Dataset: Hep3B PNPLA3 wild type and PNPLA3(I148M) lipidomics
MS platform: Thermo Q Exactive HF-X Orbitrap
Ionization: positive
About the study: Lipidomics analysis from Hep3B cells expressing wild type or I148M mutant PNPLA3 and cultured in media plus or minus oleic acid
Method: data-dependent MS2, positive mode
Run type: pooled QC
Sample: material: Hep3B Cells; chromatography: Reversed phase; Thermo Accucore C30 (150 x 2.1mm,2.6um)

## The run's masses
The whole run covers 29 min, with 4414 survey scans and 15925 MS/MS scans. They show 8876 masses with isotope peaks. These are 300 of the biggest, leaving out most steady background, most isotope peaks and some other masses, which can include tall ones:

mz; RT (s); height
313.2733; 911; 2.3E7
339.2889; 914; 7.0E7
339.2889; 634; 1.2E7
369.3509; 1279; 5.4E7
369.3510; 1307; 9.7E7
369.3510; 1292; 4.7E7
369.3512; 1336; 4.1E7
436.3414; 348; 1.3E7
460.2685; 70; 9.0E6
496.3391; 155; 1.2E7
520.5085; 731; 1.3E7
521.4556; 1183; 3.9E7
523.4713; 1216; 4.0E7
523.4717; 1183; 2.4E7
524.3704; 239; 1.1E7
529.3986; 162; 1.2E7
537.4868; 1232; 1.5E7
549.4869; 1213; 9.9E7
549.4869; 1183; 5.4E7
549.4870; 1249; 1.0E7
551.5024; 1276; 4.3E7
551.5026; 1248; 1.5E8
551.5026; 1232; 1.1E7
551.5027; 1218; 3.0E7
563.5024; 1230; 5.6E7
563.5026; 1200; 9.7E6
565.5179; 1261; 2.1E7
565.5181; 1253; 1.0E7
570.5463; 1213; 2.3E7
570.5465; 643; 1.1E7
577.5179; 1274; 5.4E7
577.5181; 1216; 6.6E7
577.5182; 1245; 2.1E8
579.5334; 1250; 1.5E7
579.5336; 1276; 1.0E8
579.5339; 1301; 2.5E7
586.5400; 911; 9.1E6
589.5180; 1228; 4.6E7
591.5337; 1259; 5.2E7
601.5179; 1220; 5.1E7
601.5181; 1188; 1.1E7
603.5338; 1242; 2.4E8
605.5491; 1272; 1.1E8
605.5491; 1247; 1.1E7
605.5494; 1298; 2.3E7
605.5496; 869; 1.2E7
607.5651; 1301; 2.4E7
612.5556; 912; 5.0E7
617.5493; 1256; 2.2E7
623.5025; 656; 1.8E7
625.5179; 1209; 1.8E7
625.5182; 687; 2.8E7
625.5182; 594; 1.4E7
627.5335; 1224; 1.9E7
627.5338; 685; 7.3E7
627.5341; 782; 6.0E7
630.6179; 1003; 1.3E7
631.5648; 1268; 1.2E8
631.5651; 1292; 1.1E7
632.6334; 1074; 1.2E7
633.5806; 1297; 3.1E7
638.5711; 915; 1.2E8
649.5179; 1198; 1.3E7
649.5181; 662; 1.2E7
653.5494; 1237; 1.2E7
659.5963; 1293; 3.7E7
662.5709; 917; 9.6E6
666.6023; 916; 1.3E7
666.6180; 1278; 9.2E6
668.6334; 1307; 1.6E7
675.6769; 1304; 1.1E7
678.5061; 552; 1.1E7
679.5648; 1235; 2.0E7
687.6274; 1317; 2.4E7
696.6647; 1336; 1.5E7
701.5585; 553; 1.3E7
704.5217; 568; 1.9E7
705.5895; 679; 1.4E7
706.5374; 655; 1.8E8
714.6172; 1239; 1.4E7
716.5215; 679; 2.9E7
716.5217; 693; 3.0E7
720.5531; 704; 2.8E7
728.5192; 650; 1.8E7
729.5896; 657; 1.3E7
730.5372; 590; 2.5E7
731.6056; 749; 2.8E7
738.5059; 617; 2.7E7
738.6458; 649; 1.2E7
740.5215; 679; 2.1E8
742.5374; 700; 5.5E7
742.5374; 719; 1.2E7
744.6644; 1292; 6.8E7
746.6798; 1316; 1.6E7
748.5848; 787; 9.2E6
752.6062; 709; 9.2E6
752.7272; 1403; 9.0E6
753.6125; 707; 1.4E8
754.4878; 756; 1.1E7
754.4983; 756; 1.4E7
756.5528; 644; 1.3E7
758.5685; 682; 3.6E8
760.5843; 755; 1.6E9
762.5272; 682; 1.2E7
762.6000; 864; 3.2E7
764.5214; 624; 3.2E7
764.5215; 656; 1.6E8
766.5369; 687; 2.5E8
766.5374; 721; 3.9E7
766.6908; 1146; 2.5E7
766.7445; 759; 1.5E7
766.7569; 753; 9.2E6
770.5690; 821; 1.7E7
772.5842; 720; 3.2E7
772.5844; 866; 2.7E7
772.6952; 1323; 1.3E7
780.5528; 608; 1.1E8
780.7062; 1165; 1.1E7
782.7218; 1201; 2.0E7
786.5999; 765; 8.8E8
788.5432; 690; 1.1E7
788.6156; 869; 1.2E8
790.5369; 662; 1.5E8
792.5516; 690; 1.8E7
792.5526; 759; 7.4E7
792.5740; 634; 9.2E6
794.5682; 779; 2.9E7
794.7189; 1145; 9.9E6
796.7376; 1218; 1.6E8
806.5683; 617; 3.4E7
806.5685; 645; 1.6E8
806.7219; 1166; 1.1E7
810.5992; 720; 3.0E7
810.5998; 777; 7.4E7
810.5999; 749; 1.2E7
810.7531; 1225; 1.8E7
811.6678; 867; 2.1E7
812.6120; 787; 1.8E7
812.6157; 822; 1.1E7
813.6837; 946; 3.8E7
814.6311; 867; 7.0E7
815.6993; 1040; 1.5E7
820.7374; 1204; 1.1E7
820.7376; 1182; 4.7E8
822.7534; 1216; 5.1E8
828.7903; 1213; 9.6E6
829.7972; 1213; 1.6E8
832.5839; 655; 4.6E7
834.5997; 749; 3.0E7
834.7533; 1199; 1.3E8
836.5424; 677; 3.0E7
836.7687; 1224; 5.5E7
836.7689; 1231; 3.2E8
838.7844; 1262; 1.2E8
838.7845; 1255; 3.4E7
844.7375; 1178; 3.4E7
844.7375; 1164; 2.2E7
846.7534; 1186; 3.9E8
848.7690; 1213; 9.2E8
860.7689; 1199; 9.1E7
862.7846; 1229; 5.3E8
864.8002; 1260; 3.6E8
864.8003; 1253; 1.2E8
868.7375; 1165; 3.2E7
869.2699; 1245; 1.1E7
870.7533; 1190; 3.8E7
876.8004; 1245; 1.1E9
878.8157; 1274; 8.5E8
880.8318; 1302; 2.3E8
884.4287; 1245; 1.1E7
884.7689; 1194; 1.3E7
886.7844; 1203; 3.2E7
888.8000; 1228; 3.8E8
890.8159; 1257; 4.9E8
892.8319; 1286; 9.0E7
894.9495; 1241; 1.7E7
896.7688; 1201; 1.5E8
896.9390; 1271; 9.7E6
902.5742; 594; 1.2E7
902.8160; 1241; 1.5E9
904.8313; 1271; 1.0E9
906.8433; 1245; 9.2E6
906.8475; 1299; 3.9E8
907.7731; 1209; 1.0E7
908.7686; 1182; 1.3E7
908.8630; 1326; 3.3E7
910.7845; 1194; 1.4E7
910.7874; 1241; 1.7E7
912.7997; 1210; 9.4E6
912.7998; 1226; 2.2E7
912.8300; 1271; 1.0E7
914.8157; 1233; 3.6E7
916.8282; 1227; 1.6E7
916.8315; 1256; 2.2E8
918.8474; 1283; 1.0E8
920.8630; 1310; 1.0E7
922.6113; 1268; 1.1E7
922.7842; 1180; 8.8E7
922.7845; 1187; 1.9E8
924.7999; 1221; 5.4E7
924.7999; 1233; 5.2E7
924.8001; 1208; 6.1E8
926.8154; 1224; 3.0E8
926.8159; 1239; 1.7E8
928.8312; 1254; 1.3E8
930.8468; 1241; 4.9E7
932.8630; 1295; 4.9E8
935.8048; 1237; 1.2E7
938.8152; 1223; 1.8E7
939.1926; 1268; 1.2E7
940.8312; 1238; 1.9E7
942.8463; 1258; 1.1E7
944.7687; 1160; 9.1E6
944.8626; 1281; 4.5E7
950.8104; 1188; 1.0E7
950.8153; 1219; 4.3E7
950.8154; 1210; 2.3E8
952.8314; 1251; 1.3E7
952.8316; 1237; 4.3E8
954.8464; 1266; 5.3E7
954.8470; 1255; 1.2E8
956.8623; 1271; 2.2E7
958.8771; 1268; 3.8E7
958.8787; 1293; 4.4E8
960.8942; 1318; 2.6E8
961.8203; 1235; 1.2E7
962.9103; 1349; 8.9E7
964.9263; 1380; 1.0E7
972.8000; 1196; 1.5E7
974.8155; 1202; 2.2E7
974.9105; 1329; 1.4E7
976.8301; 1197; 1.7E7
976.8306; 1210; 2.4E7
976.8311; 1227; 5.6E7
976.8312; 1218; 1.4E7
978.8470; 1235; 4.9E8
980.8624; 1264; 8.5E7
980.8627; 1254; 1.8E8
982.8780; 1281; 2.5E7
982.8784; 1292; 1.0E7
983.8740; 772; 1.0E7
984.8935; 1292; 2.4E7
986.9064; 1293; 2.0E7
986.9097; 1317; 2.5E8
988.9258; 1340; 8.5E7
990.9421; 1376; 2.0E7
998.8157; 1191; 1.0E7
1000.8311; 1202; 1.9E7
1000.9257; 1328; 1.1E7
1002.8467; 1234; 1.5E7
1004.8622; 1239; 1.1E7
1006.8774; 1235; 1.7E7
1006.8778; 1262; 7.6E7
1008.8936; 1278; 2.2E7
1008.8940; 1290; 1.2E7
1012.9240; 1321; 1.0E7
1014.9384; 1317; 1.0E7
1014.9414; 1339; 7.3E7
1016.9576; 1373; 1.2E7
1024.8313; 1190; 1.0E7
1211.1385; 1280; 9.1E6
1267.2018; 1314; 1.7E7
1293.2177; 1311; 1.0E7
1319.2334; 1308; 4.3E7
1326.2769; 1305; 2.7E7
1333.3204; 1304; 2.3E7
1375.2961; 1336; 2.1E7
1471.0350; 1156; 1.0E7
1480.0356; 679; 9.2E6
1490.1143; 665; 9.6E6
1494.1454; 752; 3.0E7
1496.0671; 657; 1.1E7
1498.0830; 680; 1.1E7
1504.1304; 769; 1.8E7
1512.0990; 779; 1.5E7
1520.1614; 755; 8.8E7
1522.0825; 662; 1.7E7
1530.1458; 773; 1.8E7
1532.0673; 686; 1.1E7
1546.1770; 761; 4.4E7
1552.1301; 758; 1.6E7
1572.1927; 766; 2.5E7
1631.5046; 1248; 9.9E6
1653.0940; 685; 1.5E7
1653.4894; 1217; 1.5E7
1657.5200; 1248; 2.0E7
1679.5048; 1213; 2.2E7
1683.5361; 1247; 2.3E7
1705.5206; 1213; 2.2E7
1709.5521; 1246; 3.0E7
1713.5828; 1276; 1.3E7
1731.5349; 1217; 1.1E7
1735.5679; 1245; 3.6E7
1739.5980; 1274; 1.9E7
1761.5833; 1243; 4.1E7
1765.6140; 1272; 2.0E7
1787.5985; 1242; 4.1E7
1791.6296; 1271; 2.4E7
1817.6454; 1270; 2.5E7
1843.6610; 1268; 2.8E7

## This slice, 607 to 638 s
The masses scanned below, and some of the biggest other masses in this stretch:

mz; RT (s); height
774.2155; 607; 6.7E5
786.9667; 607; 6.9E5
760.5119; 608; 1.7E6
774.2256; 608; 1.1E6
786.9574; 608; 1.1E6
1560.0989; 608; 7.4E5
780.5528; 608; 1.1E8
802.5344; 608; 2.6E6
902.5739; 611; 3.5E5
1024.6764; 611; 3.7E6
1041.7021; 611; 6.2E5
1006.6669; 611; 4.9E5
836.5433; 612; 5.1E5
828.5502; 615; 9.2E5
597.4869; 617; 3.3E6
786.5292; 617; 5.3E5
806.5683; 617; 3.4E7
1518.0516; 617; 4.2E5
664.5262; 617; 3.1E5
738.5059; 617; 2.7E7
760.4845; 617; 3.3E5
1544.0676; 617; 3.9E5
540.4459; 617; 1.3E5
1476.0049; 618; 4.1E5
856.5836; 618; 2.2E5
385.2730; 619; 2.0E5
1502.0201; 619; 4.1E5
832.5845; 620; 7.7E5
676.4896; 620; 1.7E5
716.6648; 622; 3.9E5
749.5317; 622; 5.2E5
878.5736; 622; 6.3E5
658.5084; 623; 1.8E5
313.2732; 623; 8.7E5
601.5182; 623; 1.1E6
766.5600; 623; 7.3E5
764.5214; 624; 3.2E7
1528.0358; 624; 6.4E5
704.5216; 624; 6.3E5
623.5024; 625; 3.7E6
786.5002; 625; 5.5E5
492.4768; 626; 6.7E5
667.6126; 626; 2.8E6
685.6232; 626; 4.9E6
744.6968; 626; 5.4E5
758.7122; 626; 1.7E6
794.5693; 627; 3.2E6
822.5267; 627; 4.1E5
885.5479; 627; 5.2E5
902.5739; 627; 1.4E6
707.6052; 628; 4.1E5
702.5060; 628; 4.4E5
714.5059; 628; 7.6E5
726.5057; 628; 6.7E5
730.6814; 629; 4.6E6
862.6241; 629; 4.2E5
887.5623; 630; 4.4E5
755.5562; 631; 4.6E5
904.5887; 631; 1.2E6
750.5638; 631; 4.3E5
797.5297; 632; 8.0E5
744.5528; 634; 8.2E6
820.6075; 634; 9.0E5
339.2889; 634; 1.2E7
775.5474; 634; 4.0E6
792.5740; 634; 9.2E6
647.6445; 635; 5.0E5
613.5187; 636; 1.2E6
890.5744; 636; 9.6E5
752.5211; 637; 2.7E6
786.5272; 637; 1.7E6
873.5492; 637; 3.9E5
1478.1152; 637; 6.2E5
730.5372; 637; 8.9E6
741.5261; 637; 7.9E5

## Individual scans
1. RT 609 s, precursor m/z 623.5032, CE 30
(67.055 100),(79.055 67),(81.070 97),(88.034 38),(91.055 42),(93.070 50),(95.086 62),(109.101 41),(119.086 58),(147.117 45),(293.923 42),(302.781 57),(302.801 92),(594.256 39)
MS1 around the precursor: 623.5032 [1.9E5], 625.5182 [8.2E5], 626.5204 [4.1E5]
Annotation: Tentative composition C41H67O4+.
Annotated peaks: 147.117 = C11H15+; 119.086 = C9H11+; 109.101 = C8H13+; 95.086 = C7H11+; 93.070 = C7H9+; 91.055 = C7H7+; 81.070 = C6H9+; 79.055 = C6H7+; 67.055 = C5H7+

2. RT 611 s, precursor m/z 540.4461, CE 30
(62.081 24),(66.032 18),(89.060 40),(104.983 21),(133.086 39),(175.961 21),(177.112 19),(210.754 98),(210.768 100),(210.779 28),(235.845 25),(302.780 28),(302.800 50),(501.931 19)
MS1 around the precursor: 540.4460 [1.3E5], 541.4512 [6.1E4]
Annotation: Tentative composition C28H62NO8+. This spectrum alone may not be enough to confirm it. Much of the strong signal is not assigned to this ion.

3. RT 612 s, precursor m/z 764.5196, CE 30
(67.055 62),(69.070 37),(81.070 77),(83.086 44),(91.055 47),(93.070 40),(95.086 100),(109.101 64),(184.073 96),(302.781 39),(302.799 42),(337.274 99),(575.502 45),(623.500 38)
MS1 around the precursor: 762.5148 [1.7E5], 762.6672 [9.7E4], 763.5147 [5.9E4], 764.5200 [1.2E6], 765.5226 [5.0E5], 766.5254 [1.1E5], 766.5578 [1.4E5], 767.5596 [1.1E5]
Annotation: Tentative composition C43H75NO8P+. A better scan would help confirm this.
Annotated peaks: 337.274 = C21H37O3+; 184.073 = C5H15NO4P+; 109.101 = C8H13+; 95.086 = C7H11+; 93.070 = C7H9+; 91.055 = C7H7+; 83.086 = C6H11+; 81.070 = C6H9+; 69.070 = C5H9+; 67.055 = C5H7+

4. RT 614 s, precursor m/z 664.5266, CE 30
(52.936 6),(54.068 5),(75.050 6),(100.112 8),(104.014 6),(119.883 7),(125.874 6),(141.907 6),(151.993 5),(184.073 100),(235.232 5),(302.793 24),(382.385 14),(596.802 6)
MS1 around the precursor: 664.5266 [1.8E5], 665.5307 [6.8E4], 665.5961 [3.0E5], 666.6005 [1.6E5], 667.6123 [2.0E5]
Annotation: Lipid: PC O-28:0 (C36H74NO7P, [M+H]+).
Annotated peaks: 184.073 = C5H15NO4P+; 100.112 = C6H14N+

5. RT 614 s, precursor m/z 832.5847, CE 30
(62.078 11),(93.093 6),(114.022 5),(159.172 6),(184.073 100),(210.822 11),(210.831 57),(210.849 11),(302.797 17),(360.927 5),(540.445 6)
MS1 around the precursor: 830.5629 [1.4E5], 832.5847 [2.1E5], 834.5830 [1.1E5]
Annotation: Level 3: PC 40:7 | C48H82NO8P | [M+H]+.
Annotated peaks: 184.073 = C5H15NO4P+

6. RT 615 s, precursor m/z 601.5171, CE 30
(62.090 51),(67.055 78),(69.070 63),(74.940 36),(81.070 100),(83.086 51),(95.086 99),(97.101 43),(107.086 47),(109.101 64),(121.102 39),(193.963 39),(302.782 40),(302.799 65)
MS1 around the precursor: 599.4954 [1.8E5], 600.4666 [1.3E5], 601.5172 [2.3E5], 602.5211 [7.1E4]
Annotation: C39H69O4+; most likely C39H70O5 as [M+H-H2O]+. No structure assigned. Class: Glycerolipids. A better scan would help confirm this.
Annotated peaks: 121.102 = C9H13+; 109.101 = C8H13+; 107.086 = C8H11+; 97.101 = C7H13+; 95.086 = C7H11+; 83.086 = C6H11+; 81.070 = C6H9+; 69.070 = C5H9+; 67.055 = C5H7+

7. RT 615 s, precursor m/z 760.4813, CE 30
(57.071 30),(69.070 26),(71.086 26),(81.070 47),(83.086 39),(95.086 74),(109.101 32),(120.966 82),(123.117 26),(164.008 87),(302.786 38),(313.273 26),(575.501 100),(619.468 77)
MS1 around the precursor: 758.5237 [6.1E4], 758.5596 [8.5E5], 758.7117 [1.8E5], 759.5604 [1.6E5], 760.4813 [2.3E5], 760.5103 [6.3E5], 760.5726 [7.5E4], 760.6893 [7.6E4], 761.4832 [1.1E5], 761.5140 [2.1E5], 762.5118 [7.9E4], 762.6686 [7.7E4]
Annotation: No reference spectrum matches. No confident formula. The spectrum may be mixed.

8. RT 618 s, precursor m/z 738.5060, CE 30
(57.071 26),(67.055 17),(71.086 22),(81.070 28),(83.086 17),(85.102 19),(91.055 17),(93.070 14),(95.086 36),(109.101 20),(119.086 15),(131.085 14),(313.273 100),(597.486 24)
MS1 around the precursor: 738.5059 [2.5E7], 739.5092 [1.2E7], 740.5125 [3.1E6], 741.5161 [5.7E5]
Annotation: Composition C41H73NO8P+; not identified further. Class: Glycerophospholipids.
Annotated peaks: 131.085 = C10H11+; 119.086 = C9H11+; 109.101 = C8H13+; 95.086 = C7H11+; 93.070 = C7H9+; 91.055 = C7H7+; 85.102 = C6H13+; 83.086 = C6H11+; 81.070 = C6H9+; 71.086 = C5H11+; 67.055 = C5H7+; 57.071 = C4H9+

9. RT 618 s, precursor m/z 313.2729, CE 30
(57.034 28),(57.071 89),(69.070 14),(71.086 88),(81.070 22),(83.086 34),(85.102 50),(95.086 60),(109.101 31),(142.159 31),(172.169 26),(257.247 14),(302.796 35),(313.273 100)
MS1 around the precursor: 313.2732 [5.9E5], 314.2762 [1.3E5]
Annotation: Composition C19H37O3+; not identified further. Class: Glycerolipids. Possibly formed in the source.
Annotated peaks: 313.273 = C19H37O3+ precursor; 109.101 = C8H13+; 95.086 = C7H11+; 85.102 = C6H13+; 83.086 = C6H11+; 81.070 = C6H9+; 71.086 = C5H11+; 69.070 = C5H9+; 57.071 = C4H9+; 57.034 = C3H5O+

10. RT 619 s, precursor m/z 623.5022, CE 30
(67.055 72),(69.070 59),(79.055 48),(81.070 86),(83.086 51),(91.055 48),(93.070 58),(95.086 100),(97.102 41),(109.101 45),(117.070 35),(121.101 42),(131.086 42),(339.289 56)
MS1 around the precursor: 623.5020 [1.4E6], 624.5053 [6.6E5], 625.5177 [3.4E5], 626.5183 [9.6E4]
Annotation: Composition C41H67O4+; not identified further. Class: Glycerolipids.
Annotated peaks: 131.086 = C10H11+; 121.101 = C9H13+; 117.070 = C9H9+; 109.101 = C8H13+; 97.102 = C7H13+; 95.086 = C7H11+; 93.070 = C7H9+; 91.055 = C7H7+; 83.086 = C6H11+; 81.070 = C6H9+; 79.055 = C6H7+; 69.070 = C5H9+; 67.055 = C5H7+

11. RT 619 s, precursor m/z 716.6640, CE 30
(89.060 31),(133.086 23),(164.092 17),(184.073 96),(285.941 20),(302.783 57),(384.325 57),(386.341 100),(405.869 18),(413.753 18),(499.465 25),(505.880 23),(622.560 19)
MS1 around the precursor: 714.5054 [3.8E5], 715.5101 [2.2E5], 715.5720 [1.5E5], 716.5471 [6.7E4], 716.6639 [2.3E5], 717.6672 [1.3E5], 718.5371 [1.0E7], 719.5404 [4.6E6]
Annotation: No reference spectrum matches. No confident formula.

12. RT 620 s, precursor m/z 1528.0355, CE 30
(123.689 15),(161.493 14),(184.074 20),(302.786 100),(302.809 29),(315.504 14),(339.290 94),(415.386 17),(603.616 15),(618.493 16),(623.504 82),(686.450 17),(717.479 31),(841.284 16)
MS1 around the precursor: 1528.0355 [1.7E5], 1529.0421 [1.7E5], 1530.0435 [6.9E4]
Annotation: Comes out with scan 3, and together they fit one molecule, C43H74NO8P, as [M+H]+ there and [2M+H]+ here. The ion is then C86H149N2O16P2+.

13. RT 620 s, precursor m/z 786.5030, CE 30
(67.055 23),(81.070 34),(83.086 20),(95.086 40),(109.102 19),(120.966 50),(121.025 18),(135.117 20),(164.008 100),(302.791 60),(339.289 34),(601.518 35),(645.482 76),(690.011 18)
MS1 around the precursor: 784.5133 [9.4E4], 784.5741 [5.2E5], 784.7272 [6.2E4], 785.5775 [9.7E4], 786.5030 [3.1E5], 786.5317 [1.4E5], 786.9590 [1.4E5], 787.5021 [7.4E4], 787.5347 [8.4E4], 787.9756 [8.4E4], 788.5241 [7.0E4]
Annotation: Appears at about the same time as scan 3, and the two masses fit one molecule, C43H74NO8P, as [M+H]+ there and [M+Na]+ here. That would make the ion C43H74NNaO8P+.
Annotated peaks: 601.518 = C37H70NaO4+; 164.008 = C2H8NNaO4P+; 135.117 = C10H15+; 109.102 = C8H13+; 95.086 = C7H11+; 83.086 = C6H11+; 81.070 = C6H9+; 67.055 = C5H7+

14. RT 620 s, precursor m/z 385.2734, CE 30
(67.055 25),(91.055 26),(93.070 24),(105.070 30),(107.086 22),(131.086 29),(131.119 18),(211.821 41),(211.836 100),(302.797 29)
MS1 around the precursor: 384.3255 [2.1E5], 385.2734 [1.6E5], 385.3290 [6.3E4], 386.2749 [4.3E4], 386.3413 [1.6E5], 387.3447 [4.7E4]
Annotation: Tentative composition C25H37O3+. Possibly formed in the source. Much of the strong signal is not assigned to this ion.

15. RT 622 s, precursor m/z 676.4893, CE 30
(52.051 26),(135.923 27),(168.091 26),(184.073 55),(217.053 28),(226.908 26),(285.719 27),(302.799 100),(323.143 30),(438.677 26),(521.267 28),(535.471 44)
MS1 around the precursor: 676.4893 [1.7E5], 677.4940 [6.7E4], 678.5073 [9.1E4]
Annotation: The ion is best explained as C36H71NO8P+.
Annotated peaks: 184.073 = C5H15NO4P+

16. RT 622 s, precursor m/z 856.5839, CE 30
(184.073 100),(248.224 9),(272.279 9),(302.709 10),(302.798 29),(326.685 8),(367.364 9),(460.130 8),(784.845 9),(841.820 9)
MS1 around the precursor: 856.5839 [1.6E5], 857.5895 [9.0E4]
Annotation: PC 42:9, C50H82NO8P, [M+H]+; phosphatidylcholine by its class-specific fragments.
Annotated peaks: 184.073 = C5H15NO4P+

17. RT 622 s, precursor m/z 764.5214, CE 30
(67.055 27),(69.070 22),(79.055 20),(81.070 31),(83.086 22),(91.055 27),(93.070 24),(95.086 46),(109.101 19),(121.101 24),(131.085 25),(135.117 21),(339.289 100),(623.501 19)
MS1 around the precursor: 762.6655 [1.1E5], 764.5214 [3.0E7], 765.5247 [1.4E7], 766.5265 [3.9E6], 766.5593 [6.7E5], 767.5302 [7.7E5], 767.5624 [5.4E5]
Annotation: Composition C43H75NO8P+; not identified further. Class: Glycerophospholipids.
Annotated peaks: 135.117 = C10H15+; 131.085 = C10H11+; 121.101 = C9H13+; 109.101 = C8H13+; 95.086 = C7H11+; 93.070 = C7H9+; 91.055 = C7H7+; 83.086 = C6H11+; 81.070 = C6H9+; 79.055 = C6H7+; 69.070 = C5H9+; 67.055 = C5H7+

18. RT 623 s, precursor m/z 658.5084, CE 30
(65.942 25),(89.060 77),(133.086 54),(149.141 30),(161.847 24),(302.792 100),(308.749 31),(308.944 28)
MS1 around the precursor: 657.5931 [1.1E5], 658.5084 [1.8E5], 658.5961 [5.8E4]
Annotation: Tentative composition C33H72NO11+. Much of the strong signal is not assigned to this ion.

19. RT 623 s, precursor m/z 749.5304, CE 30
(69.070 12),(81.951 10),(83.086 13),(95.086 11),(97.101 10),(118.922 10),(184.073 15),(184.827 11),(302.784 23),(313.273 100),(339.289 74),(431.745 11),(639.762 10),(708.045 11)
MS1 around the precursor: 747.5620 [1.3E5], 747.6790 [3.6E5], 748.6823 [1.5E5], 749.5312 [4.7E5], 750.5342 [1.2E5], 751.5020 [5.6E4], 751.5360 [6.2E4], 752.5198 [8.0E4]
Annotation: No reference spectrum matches. No confident formula.

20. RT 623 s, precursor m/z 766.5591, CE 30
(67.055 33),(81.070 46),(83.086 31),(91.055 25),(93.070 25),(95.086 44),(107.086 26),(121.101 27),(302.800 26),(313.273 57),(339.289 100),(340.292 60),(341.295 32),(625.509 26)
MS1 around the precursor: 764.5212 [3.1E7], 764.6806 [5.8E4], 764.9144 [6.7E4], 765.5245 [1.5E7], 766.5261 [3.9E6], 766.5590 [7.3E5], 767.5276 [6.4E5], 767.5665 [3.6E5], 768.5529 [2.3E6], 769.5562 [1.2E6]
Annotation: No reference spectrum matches. No confident formula. The spectrum may be mixed.

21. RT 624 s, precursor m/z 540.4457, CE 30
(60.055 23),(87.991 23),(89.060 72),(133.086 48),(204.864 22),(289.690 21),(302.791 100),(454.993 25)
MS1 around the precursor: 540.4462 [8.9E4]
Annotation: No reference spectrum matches. No confident formula.

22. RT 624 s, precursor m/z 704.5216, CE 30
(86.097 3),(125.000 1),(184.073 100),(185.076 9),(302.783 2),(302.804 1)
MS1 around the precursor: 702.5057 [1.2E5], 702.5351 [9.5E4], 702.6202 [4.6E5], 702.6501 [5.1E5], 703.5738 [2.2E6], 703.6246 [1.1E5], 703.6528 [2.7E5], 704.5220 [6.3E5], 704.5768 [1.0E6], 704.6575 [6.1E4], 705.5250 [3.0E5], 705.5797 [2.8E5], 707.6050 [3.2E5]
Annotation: C38H75NO8P+; most likely C38H74NO8P as [M+H]+. No structure assigned. Class: Glycerophospholipids.
Annotated peaks: 184.073 = C5H15NO4P+

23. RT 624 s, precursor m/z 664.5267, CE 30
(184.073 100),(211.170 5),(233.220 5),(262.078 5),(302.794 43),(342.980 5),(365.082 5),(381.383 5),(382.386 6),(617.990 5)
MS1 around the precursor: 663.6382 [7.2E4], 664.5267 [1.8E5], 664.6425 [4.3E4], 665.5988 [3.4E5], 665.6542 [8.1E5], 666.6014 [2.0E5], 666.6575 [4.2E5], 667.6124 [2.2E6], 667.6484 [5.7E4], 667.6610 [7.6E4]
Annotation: Lipid: PC O-28:0 (C36H74NO7P, [M+H]+).
Annotated peaks: 211.170 = C13H23O2+; 184.073 = C5H15NO4P+

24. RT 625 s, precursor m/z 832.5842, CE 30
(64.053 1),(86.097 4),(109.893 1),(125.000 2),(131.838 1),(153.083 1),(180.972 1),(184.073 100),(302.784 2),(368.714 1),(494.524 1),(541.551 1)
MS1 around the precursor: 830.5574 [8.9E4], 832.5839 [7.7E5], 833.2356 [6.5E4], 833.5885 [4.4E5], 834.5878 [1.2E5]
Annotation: Fragments are those of a phosphatidylcholine. Mass fits PC 40:7, C48H82NO8P, as [M+H]+.
Annotated peaks: 184.073 = C5H15NO4P+; 86.097 = C5H12N+

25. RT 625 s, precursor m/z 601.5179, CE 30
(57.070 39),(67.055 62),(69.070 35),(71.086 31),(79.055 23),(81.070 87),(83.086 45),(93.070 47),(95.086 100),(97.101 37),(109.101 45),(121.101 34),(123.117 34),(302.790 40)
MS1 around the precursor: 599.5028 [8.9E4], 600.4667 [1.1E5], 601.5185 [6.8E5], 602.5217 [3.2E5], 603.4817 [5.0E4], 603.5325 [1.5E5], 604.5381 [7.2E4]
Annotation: C39H69O4+; most likely C39H70O5 as [M+H-H2O]+. No structure assigned. Class: Glycerolipids.
Annotated peaks: 123.117 = C9H15+; 121.101 = C9H13+; 109.101 = C8H13+; 97.101 = C7H13+; 95.086 = C7H11+; 93.070 = C7H9+; 83.086 = C6H11+; 81.070 = C6H9+; 79.055 = C6H7+; 71.086 = C5H11+; 69.070 = C5H9+; 67.055 = C5H7+; 57.070 = C4H9+

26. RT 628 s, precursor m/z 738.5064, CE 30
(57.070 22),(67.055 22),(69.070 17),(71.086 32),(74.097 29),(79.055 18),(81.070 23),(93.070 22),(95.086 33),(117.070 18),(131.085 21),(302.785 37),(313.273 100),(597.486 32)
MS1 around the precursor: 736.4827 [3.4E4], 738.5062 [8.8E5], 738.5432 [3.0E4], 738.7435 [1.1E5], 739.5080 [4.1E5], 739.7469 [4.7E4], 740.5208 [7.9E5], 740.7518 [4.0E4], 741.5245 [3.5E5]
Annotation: Composition C41H73NO8P+; not identified further. Class: Glycerophospholipids.
Annotated peaks: 131.085 = C10H11+; 117.070 = C9H9+; 95.086 = C7H11+; 93.070 = C7H9+; 81.070 = C6H9+; 79.055 = C6H7+; 74.097 = C4H12N+; 71.086 = C5H11+; 69.070 = C5H9+; 67.055 = C5H7+; 57.070 = C4H9+

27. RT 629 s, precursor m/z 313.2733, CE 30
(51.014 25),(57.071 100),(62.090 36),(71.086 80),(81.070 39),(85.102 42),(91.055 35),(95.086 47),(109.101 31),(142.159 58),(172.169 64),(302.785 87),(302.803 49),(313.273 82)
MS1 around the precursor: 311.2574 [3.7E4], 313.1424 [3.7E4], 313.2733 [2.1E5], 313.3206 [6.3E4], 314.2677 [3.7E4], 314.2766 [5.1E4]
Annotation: Likely the lipid MG 16:0 (C19H38O4, [M+H-H2O]+). A better scan would help confirm this.
Annotated peaks: 313.273 = C19H37O3+ precursor; 109.101 = C8H13+; 95.086 = C7H11+; 91.055 = C7H7+; 85.102 = C6H13+; 81.070 = C6H9+; 71.086 = C5H11+; 57.071 = C4H9+

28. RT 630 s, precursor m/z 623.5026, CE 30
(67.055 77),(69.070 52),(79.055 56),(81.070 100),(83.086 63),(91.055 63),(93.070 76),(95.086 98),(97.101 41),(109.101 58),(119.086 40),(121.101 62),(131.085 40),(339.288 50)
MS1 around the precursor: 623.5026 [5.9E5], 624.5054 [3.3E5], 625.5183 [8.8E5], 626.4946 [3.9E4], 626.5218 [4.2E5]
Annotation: Composition C41H67O4+; not identified further. Class: Glycerolipids.
Annotated peaks: 131.085 = C10H11+; 121.101 = C9H13+; 119.086 = C9H11+; 109.101 = C8H13+; 97.101 = C7H13+; 95.086 = C7H11+; 93.070 = C7H9+; 91.055 = C7H7+; 83.086 = C6H11+; 81.070 = C6H9+; 79.055 = C6H7+; 69.070 = C5H9+; 67.055 = C5H7+

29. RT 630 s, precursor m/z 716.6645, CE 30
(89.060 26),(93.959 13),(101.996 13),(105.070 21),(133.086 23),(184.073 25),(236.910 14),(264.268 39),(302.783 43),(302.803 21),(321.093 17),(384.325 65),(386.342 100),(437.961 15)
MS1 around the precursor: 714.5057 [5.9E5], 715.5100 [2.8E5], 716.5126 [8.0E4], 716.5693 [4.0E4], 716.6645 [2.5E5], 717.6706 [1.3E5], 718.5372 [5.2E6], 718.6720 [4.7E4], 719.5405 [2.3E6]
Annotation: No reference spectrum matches. No confident formula.

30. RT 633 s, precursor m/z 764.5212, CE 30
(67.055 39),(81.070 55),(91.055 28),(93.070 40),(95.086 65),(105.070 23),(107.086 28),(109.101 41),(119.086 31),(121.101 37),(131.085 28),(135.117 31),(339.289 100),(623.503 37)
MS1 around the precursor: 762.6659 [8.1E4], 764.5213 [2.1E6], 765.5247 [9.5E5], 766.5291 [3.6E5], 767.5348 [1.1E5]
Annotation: Composition C43H75NO8P+; not identified further. Class: Glycerophospholipids.
Annotated peaks: 135.117 = C10H15+; 131.085 = C10H11+; 121.101 = C9H13+; 119.086 = C9H11+; 109.101 = C8H13+; 107.086 = C8H11+; 105.070 = C8H9+; 95.086 = C7H11+; 93.070 = C7H9+; 91.055 = C7H7+; 81.070 = C6H9+; 67.055 = C5H7+

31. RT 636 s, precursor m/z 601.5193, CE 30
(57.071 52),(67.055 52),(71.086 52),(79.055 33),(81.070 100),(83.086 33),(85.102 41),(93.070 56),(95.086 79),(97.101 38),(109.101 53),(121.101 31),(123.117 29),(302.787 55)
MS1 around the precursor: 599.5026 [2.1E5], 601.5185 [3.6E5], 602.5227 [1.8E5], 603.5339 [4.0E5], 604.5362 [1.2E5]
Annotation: C39H69O4+; most likely C39H70O5 as [M+H-H2O]+. No structure assigned. Class: Glycerolipids.
Annotated peaks: 123.117 = C9H15+; 121.101 = C9H13+; 109.101 = C8H13+; 97.101 = C7H13+; 95.086 = C7H11+; 93.070 = C7H9+; 85.102 = C6H13+; 83.086 = C6H11+; 81.070 = C6H9+; 79.055 = C6H7+; 71.086 = C5H11+; 67.055 = C5H7+; 57.071 = C4H9+

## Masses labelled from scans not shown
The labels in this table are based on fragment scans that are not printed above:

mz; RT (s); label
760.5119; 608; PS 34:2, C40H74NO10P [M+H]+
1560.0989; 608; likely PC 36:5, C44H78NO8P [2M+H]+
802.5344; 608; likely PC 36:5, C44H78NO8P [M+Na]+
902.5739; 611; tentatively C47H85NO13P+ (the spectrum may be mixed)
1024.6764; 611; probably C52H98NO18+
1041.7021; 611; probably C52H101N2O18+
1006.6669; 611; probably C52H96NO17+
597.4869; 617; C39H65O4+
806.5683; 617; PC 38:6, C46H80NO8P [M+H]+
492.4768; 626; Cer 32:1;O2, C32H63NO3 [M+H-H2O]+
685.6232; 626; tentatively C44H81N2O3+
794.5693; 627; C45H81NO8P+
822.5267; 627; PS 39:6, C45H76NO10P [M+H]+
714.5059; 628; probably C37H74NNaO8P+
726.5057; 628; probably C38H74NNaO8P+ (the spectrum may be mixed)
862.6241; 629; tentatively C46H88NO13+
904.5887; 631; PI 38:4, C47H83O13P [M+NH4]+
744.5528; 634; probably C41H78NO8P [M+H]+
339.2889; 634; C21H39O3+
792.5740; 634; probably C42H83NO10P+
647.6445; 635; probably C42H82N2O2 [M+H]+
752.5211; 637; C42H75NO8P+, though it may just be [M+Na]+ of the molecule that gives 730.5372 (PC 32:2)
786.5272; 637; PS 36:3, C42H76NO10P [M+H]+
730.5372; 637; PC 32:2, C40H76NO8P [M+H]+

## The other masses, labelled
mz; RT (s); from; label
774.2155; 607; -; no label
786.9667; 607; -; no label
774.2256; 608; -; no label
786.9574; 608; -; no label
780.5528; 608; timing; probably [M+H]+ of the molecule that gives 802.5344 (likely PC 36:5)
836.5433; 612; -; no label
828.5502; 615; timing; probably [M+Na]+ of the molecule that gives 806.5683 (PC 38:6)
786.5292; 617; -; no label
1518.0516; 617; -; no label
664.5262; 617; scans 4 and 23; PC O-28:0, C36H74NO7P [M+H]+
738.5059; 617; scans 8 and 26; C41H73NO8P+
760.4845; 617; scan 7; no label
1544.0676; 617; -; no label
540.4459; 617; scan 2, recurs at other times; tentatively C28H62NO8+ (the spectrum may be mixed) (perhaps background, or a peak's tail)
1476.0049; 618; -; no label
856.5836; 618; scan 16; PC 42:9, C50H82NO8P [M+H]+
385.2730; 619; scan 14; tentatively C25H37O3+ (the spectrum may be mixed)
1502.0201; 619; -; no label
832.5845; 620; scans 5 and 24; PC 40:7, C48H82NO8P [M+H]+
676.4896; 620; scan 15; C36H71NO8P+
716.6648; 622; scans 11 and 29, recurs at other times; no label (perhaps background, or a peak's tail)
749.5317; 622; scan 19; no label
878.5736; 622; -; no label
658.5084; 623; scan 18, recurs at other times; tentatively C33H72NO11+ (the spectrum may be mixed) (perhaps background, or a peak's tail)
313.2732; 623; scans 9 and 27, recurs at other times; likely MG 16:0, C19H38O4 [M+H-H2O]+ (perhaps background, or a peak's tail)
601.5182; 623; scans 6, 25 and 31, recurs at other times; probably C39H70O5 [M+H-H2O]+ (perhaps background, or a peak's tail)
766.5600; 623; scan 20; no label
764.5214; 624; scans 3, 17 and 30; tentatively C43H75NO8P+, which with 786.5002 and 1528.0358 fits [M+H]+ of C43H74NO8P
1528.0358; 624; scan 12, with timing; probably [2M+H]+ of the molecule that gives 764.5214 (tentatively C43H74NO8P)
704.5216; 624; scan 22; probably C38H74NO8P [M+H]+
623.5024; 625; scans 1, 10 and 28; tentatively C41H67O4+
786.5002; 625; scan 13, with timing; probably [M+Na]+ of the molecule that gives 764.5214 (tentatively C43H74NO8P)
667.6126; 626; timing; probably [M+H-H2O]+ of the molecule that gives 685.6232 (tentatively C44H80N2O3)
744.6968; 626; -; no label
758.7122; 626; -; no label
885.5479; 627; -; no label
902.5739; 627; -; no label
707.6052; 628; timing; probably [M+Na]+ of the molecule that gives 685.6232 (tentatively C44H80N2O3)
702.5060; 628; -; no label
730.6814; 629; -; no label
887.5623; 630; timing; probably [M+H]+ of the molecule that gives 904.5887 (PI 38:4)
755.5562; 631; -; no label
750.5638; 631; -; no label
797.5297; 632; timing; probably [M+Na]+ of the molecule that gives 792.5740 (C42H79O10P)
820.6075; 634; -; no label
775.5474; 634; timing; probably [M+H]+ of the molecule that gives 792.5740 (C42H79O10P)
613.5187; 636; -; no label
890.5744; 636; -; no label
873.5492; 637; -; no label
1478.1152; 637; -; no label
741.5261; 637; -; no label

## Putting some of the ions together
- At 608 s, 2 masses probably come from one molecule, likely PC 36:5 (C44H78NO8P): 802.5344 [M+Na]+ and 780.5528 [M+H]+.
- At 617 s, 2 masses probably come from one molecule, PC 38:6 (C46H80NO8P): 806.5683 [M+H]+ and 828.5502 [M+Na]+.
- At 624 s, 3 masses probably come from one molecule, C43H74NO8P: 764.5214 [M+H]+, 786.5002 [M+Na]+ and 1528.0358 [2M+H]+.
- At 626 s, 3 masses probably come from one molecule, C44H80N2O3: 685.6232 [M+H]+, 707.6052 [M+Na]+ and 667.6126 [M+H-H2O]+.
- At 631 s, 2 masses probably come from one molecule, PI 38:4 (C47H83O13P): 904.5887 [M+NH4]+ and 887.5623 [M+H]+.
- At 634 s, 3 masses probably come from one molecule, C42H79O10P: 792.5740 [M+NH4]+, 775.5474 [M+H]+ and 797.5297 [M+Na]+.